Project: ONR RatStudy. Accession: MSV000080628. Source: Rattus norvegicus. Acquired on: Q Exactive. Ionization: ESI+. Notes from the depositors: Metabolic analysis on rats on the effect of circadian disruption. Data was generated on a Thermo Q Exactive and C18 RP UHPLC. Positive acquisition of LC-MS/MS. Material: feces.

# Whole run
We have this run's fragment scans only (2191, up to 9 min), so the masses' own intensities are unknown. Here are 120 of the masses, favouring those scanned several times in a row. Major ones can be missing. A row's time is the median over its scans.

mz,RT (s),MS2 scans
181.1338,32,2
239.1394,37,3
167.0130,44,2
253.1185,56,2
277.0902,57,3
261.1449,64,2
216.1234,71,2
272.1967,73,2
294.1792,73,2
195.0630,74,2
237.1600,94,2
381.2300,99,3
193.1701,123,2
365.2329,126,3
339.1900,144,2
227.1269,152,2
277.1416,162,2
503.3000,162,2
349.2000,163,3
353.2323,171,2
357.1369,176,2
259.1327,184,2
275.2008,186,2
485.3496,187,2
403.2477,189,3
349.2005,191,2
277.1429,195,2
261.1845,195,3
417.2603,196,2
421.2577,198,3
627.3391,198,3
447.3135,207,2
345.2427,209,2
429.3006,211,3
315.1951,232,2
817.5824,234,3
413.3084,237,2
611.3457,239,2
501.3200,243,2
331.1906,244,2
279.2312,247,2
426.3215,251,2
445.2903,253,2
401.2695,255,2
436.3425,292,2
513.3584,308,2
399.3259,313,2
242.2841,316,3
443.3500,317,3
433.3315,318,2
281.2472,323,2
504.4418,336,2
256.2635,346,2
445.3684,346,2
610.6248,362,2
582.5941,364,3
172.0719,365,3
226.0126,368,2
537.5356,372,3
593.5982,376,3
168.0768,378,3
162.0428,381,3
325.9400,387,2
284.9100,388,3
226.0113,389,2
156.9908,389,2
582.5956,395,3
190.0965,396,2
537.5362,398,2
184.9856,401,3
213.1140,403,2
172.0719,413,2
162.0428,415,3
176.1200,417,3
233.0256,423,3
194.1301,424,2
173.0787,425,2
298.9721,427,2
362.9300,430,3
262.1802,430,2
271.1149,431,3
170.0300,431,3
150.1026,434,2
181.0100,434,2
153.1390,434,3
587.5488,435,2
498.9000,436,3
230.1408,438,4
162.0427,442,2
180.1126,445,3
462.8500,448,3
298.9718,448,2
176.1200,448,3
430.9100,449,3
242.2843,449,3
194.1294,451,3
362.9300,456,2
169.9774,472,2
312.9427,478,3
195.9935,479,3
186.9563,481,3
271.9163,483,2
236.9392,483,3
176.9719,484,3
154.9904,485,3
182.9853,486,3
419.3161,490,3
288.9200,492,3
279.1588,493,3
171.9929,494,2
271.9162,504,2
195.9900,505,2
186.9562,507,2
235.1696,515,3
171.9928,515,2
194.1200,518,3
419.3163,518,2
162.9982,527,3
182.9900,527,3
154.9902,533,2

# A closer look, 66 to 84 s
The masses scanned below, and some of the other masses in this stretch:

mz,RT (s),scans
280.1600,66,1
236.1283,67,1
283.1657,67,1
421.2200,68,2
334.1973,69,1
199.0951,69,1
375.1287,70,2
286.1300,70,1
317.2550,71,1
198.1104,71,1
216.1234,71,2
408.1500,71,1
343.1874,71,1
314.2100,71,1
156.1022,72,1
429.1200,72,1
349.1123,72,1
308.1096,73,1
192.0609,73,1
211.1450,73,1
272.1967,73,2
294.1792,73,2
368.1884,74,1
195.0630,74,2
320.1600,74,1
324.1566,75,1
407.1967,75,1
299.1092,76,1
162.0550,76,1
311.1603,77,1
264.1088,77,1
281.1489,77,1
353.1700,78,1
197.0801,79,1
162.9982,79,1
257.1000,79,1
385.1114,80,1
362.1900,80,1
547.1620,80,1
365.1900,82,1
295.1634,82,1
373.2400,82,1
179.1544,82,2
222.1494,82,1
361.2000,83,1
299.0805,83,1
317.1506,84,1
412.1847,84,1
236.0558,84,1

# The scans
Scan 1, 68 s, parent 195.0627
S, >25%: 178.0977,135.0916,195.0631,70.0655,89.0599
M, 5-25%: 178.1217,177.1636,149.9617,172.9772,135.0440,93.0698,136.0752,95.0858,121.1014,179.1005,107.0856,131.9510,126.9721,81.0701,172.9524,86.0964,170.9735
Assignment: By mass alone: 95.0858 C7H11+, 93.0698 C7H9+, 89.0599 C4H9O2+, 81.0701 C6H9+. Often a marker: 89.0599 (polyethylene glycol unit); isomers are possible.

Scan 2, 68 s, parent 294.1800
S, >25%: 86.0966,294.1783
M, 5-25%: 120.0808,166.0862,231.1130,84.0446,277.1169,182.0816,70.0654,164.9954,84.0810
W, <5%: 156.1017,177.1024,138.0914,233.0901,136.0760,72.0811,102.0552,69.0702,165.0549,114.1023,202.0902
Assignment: By mass alone: 120.0808 C8H10N+, 86.0966 C5H12N+, 84.0810 C5H10N+, 84.0446 C4H6NO+, 70.0654 C4H8N+. Often a marker: 120.0808 (phenylalanine immonium), 86.0966 (leucine or isoleucine immonium); isomers are possible.

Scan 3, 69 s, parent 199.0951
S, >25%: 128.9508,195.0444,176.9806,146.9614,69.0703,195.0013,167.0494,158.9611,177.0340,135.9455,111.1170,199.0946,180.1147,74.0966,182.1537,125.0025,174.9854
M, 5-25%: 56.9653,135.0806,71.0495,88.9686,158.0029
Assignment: By mass alone: 111.1170 C8H15+, 71.0495 C4H7O+, 69.0703 C5H9+.

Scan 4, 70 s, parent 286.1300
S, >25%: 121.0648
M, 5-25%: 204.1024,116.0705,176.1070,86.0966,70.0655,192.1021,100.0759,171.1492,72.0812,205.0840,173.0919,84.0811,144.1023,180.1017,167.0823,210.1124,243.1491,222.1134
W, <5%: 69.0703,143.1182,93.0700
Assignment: Ranked ion formulas (unconfirmed): C13H20NO6+, score 0.21. By mass alone: 144.1023 C7H14NO2+, 116.0705 C5H10NO2+, 100.0759 C5H10NO+, 86.0966 C5H12N+, 84.0811 C5H10N+, 72.0812 C4H10N+, 70.0655 C4H8N+. Often a marker: 86.0966 (leucine or isoleucine immonium), 70.0655 (proline immonium); isomers are possible.

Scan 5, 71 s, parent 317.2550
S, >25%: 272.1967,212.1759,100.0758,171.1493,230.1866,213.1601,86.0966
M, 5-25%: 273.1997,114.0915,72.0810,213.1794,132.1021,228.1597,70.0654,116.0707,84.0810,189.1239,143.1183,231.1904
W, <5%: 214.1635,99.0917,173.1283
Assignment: Ranked ion formulas (unconfirmed): C15H33N4O3+, score 0.14. Precursor loses C2H7N to 272.1967. By mass alone: 143.1183 C7H15N2O+, 116.0707 C5H10NO2+, 86.0966 C5H12N+, 84.0810 C5H10N+, 72.0810 C4H10N+, 70.0654 C4H8N+. Often a marker: 86.0966 (leucine or isoleucine immonium); isomers are possible.

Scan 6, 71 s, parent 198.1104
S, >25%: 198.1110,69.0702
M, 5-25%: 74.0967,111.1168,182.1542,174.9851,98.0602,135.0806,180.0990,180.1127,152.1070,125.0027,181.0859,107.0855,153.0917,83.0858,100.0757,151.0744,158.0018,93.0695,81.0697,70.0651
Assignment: Precursor loses H2O to 180.0990. By mass alone: 93.0695 C7H9+, 83.0858 C6H11+, 81.0697 C6H9+, 74.0967 C4H12N+, 70.0651 C4H8N+, 69.0702 C5H9+. Often a marker: 70.0651 (proline immonium); isomers are possible.

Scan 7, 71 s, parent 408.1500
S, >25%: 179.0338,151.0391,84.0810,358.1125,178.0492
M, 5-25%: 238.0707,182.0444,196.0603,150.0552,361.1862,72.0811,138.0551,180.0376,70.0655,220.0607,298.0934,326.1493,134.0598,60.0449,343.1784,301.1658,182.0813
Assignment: C16H26NO11+; most likely C16H25NO11 as [M+H]+. No structure assigned. Class: Organooxygen compounds.
Candidates for C16H25NO11 [M+H]+, with the chance of each: COC1(C(=O)O)CC(O)C(NC(C)=O)C(C(OC(C)=O)C(O)COC(C)=O)O1 (in silico), p=0.08; COC1(C(=O)O)CC(OC(C)=O)C(NC(C)=O)C(C(O)C(O)COC(C)=O)O1, p=0.04; not listed, p=0.88
Peak formulas, by exact mass: 60.0449: C2H6NO+; 70.0655: C4H8N+; 72.0811: C4H10N+; 84.0810: C5H10N+; 134.0598: C8H8NO+; 138.0551: C7H8NO2+; 150.0552: C8H8NO2+; 151.0391: C8H7O3+; 178.0492: C9H8NO3+; 179.0338: C9H7O4+; 182.0444: C8H8NO4+; 182.0813: C9H12NO3+; 196.0603: C9H10NO4+; 220.0607: C11H10NO4+; 298.0934: C13H16NO7+; 301.1658: C15H25O6+; 358.1125: C15H20NO9+

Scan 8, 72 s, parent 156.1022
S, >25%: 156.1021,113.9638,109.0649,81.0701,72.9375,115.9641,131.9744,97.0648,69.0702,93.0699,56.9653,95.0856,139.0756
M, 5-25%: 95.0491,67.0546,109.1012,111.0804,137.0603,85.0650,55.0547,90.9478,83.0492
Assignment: Composition C8H14NO2+; not identified further.
Peak formulas, by exact mass: 55.0547: C4H7+; 67.0546: C5H7+; 69.0702: C5H9+; 81.0701: C6H9+; 83.0492: C5H7O+; 85.0650: C5H9O+; 93.0699: C7H9+; 95.0491: C6H7O+; 95.0856: C7H11+; 97.0648: C6H9O+; 109.0649: C7H9O+; 111.0804: C7H11O+; 139.0756: C8H11O2+; 156.1021: precursor

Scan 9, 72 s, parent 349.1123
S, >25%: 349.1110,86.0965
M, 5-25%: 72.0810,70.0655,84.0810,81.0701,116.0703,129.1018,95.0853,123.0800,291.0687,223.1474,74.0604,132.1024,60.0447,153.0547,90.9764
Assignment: By mass alone: 132.1024 C6H14NO2+, 116.0703 C5H10NO2+, 95.0853 C7H11+, 86.0965 C5H12N+, 84.0810 C5H10N+, 81.0701 C6H9+, 74.0604 C3H8NO+, 72.0810 C4H10N+, 70.0655 C4H8N+, 60.0447 C2H6NO+. Often a marker: 86.0965 (leucine or isoleucine immonium), 84.0810 (lysine or pipecolate immonium), 70.0655 (proline immonium); isomers are possible.

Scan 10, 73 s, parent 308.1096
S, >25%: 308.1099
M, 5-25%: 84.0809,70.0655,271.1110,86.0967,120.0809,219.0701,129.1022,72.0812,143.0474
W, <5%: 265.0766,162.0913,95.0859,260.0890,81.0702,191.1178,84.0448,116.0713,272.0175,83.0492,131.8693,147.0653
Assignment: By mass alone: 120.0809 C8H10N+, 116.0713 C5H10NO2+, 95.0859 C7H11+, 86.0967 C5H12N+, 84.0809 C5H10N+, 84.0448 C4H6NO+, 81.0702 C6H9+, 72.0812 C4H10N+, 70.0655 C4H8N+. Often a marker: 120.0809 (phenylalanine immonium), 86.0967 (leucine or isoleucine immonium), 84.0809 (lysine or pipecolate immonium); isomers are possible.

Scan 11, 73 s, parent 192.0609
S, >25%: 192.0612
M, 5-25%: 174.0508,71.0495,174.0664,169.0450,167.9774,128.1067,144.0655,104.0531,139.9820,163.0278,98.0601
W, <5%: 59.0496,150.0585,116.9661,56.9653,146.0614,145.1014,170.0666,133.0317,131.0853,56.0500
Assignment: Precursor loses H2O to 174.0508. By mass alone: 131.0853 C10H11+.

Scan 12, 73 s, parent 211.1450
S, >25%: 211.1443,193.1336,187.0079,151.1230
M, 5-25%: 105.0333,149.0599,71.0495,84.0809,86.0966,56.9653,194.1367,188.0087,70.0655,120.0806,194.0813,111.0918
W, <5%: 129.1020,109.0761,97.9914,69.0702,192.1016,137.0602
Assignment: Tentative composition C11H19N2O2+.
Peak formulas, by exact mass: 69.0702: C5H9+; 70.0655: C4H8N+; 71.0495: C4H7O+; 84.0809: C5H10N+; 86.0966: C5H12N+; 105.0333: C7H5O+; 109.0761: C6H9N2+; 111.0918: C6H11N2+; 120.0806: C8H10N+; 129.1020: C6H13N2O+; 137.0602: C8H9O2+; 151.1230: C9H15N2+; 193.1336: C11H17N2O+; 211.1443: precursor

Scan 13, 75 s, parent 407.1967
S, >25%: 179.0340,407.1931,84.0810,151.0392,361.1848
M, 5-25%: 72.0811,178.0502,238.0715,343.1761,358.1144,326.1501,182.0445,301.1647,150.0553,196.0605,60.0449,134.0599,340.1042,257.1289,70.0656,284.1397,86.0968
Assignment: By mass alone: 86.0968 C5H12N+, 84.0810 C5H10N+, 72.0811 C4H10N+, 70.0656 C4H8N+, 60.0449 C2H6NO+. Often a marker: 84.0810 (lysine or pipecolate immonium); isomers are possible.

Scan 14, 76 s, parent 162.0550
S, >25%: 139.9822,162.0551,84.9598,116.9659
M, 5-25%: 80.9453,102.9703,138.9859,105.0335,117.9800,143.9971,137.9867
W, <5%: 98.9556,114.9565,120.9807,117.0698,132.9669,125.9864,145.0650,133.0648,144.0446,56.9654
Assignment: Probably not a sample metabolite as such: magnesium adduct ion, MgC3H12N3OS+.

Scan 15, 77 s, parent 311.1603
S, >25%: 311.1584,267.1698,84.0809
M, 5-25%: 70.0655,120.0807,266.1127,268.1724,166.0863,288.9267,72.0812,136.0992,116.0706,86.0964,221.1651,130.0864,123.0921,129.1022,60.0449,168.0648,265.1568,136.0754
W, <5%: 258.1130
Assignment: C15H23N2O5+; most likely C15H22N2O5 as [M+H]+. No structure assigned. A better scan would help confirm this.
Peak formulas, by exact mass: 60.0449: C2H6NO+; 70.0655: C4H8N+; 72.0812: C4H10N+; 84.0809: C5H10N+; 86.0964: C5H12N+; 116.0706: C5H10NO2+; 120.0807: C8H10N+; 123.0921: C7H11N2+; 129.1022: C6H13N2O+; 130.0864: C6H12NO2+; 136.0754: C8H10NO+; 136.0992: C8H12N2+•; 166.0863: C9H12NO2+; 168.0648: C8H10NO3+; 221.1651: C13H21N2O+; 258.1130: C15H16NO3+; 267.1698: C14H23N2O3+; 311.1584: precursor

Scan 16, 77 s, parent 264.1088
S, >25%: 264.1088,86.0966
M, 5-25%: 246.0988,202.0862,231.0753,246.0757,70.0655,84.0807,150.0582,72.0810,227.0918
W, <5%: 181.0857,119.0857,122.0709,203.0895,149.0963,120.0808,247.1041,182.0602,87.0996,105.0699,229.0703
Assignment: C11H14N5O3+; most likely C11H13N5O3 as [M+H]+. No structure assigned. A better scan would help confirm this.
Peak formulas, by exact mass: 70.0655: C4H8N+; 72.0810: C4H10N+; 84.0807: C5H10N+; 105.0699: C8H9+; 120.0808: C8H10N+; 122.0709: C6H8N3+; 202.0862: C10H10N4O+•; 231.0753: C10H9N5O2+•; 246.0757: C11H10N4O3+•; 246.0988: C11H12N5O2+; 264.1088: precursor

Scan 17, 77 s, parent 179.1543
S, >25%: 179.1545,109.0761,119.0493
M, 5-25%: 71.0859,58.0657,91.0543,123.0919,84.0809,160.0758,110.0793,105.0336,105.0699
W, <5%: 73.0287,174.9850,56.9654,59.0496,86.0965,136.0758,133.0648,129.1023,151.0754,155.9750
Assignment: Tentative composition C11H19N2+.
Peak formulas, by exact mass: 58.0657: C3H8N+; 71.0859: C5H11+; 84.0809: C5H10N+; 86.0965: C5H12N+; 91.0543: C7H7+; 105.0699: C8H9+; 109.0761: C6H9N2+; 123.0919: C7H11N2+; 179.1545: precursor

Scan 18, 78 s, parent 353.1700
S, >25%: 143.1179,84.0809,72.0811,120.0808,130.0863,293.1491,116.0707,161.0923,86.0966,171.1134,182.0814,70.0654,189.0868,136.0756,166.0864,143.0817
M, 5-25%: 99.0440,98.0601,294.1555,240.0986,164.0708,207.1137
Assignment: Ranked ion formulas (unconfirmed): C17H25N2O6+, score 0.27. Precursor loses C2H4O2 to 293.1491. By mass alone: 120.0808 C8H10N+, 116.0707 C5H10NO2+, 86.0966 C5H12N+, 84.0809 C5H10N+, 72.0811 C4H10N+, 70.0654 C4H8N+. Often a marker: 120.0808 (phenylalanine immonium), 86.0966 (leucine or isoleucine immonium), 84.0809 (lysine or pipecolate immonium); isomers are possible.

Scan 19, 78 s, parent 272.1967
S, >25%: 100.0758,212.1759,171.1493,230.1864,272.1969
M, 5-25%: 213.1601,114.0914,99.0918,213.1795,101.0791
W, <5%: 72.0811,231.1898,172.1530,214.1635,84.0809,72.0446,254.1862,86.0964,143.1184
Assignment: Tentatively N-[4-[3-acetamidopropyl(acetyl)amino]butyl]acetamide, CC(=O)NCCCCN(CCCNC(C)=O)C(C)=O (C13H25N3O3, [M+H]+). Class: Carboxylic acids and derivatives.
Candidates for C13H25N3O3 [M+H]+, with the chance of each: N-[4-[3-acetamidopropyl(acetyl)amino]butyl]acetamide, CC(=O)NCCCCN(CCCNC(C)=O)C(C)=O, p=0.56; not listed, p=0.44
Peak formulas, by exact mass: 72.0811: C4H10N+; 99.0918: C5H11N2+; 100.0758: C5H10NO+; 114.0914: C6H12NO+; 171.1493: C9H19N2O+; 212.1759: C11H22N3O+; 213.1601: C11H21N2O2+; 230.1864: C11H24N3O2+; 272.1969: precursor

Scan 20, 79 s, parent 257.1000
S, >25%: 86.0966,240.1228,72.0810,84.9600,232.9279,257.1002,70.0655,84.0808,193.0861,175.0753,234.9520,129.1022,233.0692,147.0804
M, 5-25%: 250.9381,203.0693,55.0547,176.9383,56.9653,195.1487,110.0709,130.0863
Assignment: Precursor loses 3 H2O to 203.0693. By mass alone: 110.0709 C5H8N3+, 86.0966 C5H12N+, 84.0808 C5H10N+, 72.0810 C4H10N+, 70.0655 C4H8N+, 55.0547 C4H7+. Often a marker: 86.0966 (leucine or isoleucine immonium), 84.0808 (lysine or pipecolate immonium), 70.0655 (proline immonium); isomers are possible.

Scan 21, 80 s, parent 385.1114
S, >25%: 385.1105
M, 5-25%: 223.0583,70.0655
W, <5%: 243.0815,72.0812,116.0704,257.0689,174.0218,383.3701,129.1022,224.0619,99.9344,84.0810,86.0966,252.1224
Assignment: Ranked ion formulas (unconfirmed): C11H22N4O9P+, score 0.24. Precursor loses C6H10O5 to 223.0583. By mass alone: 116.0704 C5H10NO2+, 86.0966 C5H12N+, 84.0810 C5H10N+, 72.0812 C4H10N+, 70.0655 C4H8N+. Often a marker: 70.0655 (proline immonium); isomers are possible.

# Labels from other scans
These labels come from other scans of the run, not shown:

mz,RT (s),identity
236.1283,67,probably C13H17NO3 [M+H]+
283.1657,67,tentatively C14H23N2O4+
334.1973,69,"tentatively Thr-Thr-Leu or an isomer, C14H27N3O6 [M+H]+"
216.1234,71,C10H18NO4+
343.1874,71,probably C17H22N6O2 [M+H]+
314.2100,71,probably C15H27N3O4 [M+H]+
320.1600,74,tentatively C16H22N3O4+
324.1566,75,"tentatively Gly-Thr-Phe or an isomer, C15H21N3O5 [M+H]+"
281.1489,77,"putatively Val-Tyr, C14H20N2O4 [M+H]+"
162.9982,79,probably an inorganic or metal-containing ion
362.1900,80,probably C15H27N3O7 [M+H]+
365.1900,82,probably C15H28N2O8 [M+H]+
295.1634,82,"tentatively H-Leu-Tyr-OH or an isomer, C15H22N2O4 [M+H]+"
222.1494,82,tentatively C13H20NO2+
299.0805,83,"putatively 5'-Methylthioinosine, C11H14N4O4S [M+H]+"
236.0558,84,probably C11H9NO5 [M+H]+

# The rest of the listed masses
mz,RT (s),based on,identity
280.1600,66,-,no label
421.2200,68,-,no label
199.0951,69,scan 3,no label
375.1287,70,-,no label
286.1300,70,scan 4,no label
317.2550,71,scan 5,no label
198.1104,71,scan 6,no label
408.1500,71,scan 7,probably C16H25NO11 [M+H]+
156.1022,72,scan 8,C8H14NO2+
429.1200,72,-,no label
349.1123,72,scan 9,no label
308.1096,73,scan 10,no label
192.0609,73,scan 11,no label
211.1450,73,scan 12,tentatively C11H19N2O2+
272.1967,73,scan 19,"tentatively N-[4-[3-acetamidopropyl(acetyl)amino]butyl]acetamide, C13H25N3O3 [M+H]+"
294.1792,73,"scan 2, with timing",probably [M+Na]+ of the molecule that gives 272.1967 (C13H25N3O3)
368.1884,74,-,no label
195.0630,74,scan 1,no label
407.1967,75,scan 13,no label
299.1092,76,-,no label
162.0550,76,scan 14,probably a magnesium adduct ion
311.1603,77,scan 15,probably C15H22N2O5 [M+H]+
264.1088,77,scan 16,probably C11H13N5O3 [M+H]+
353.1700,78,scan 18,no label
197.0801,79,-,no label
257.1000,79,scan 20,no label
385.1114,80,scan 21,no label
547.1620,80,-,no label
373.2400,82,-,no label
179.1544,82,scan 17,tentatively C11H19N2+
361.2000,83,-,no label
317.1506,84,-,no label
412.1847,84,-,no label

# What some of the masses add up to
- At 73 s, 2 masses probably come from one molecule, tentatively N-[4-[3-acetamidopropyl(acetyl)amino]butyl]acetamide (C13H25N3O3): 272.1967 [M+H]+ and 294.1792 [M+Na]+.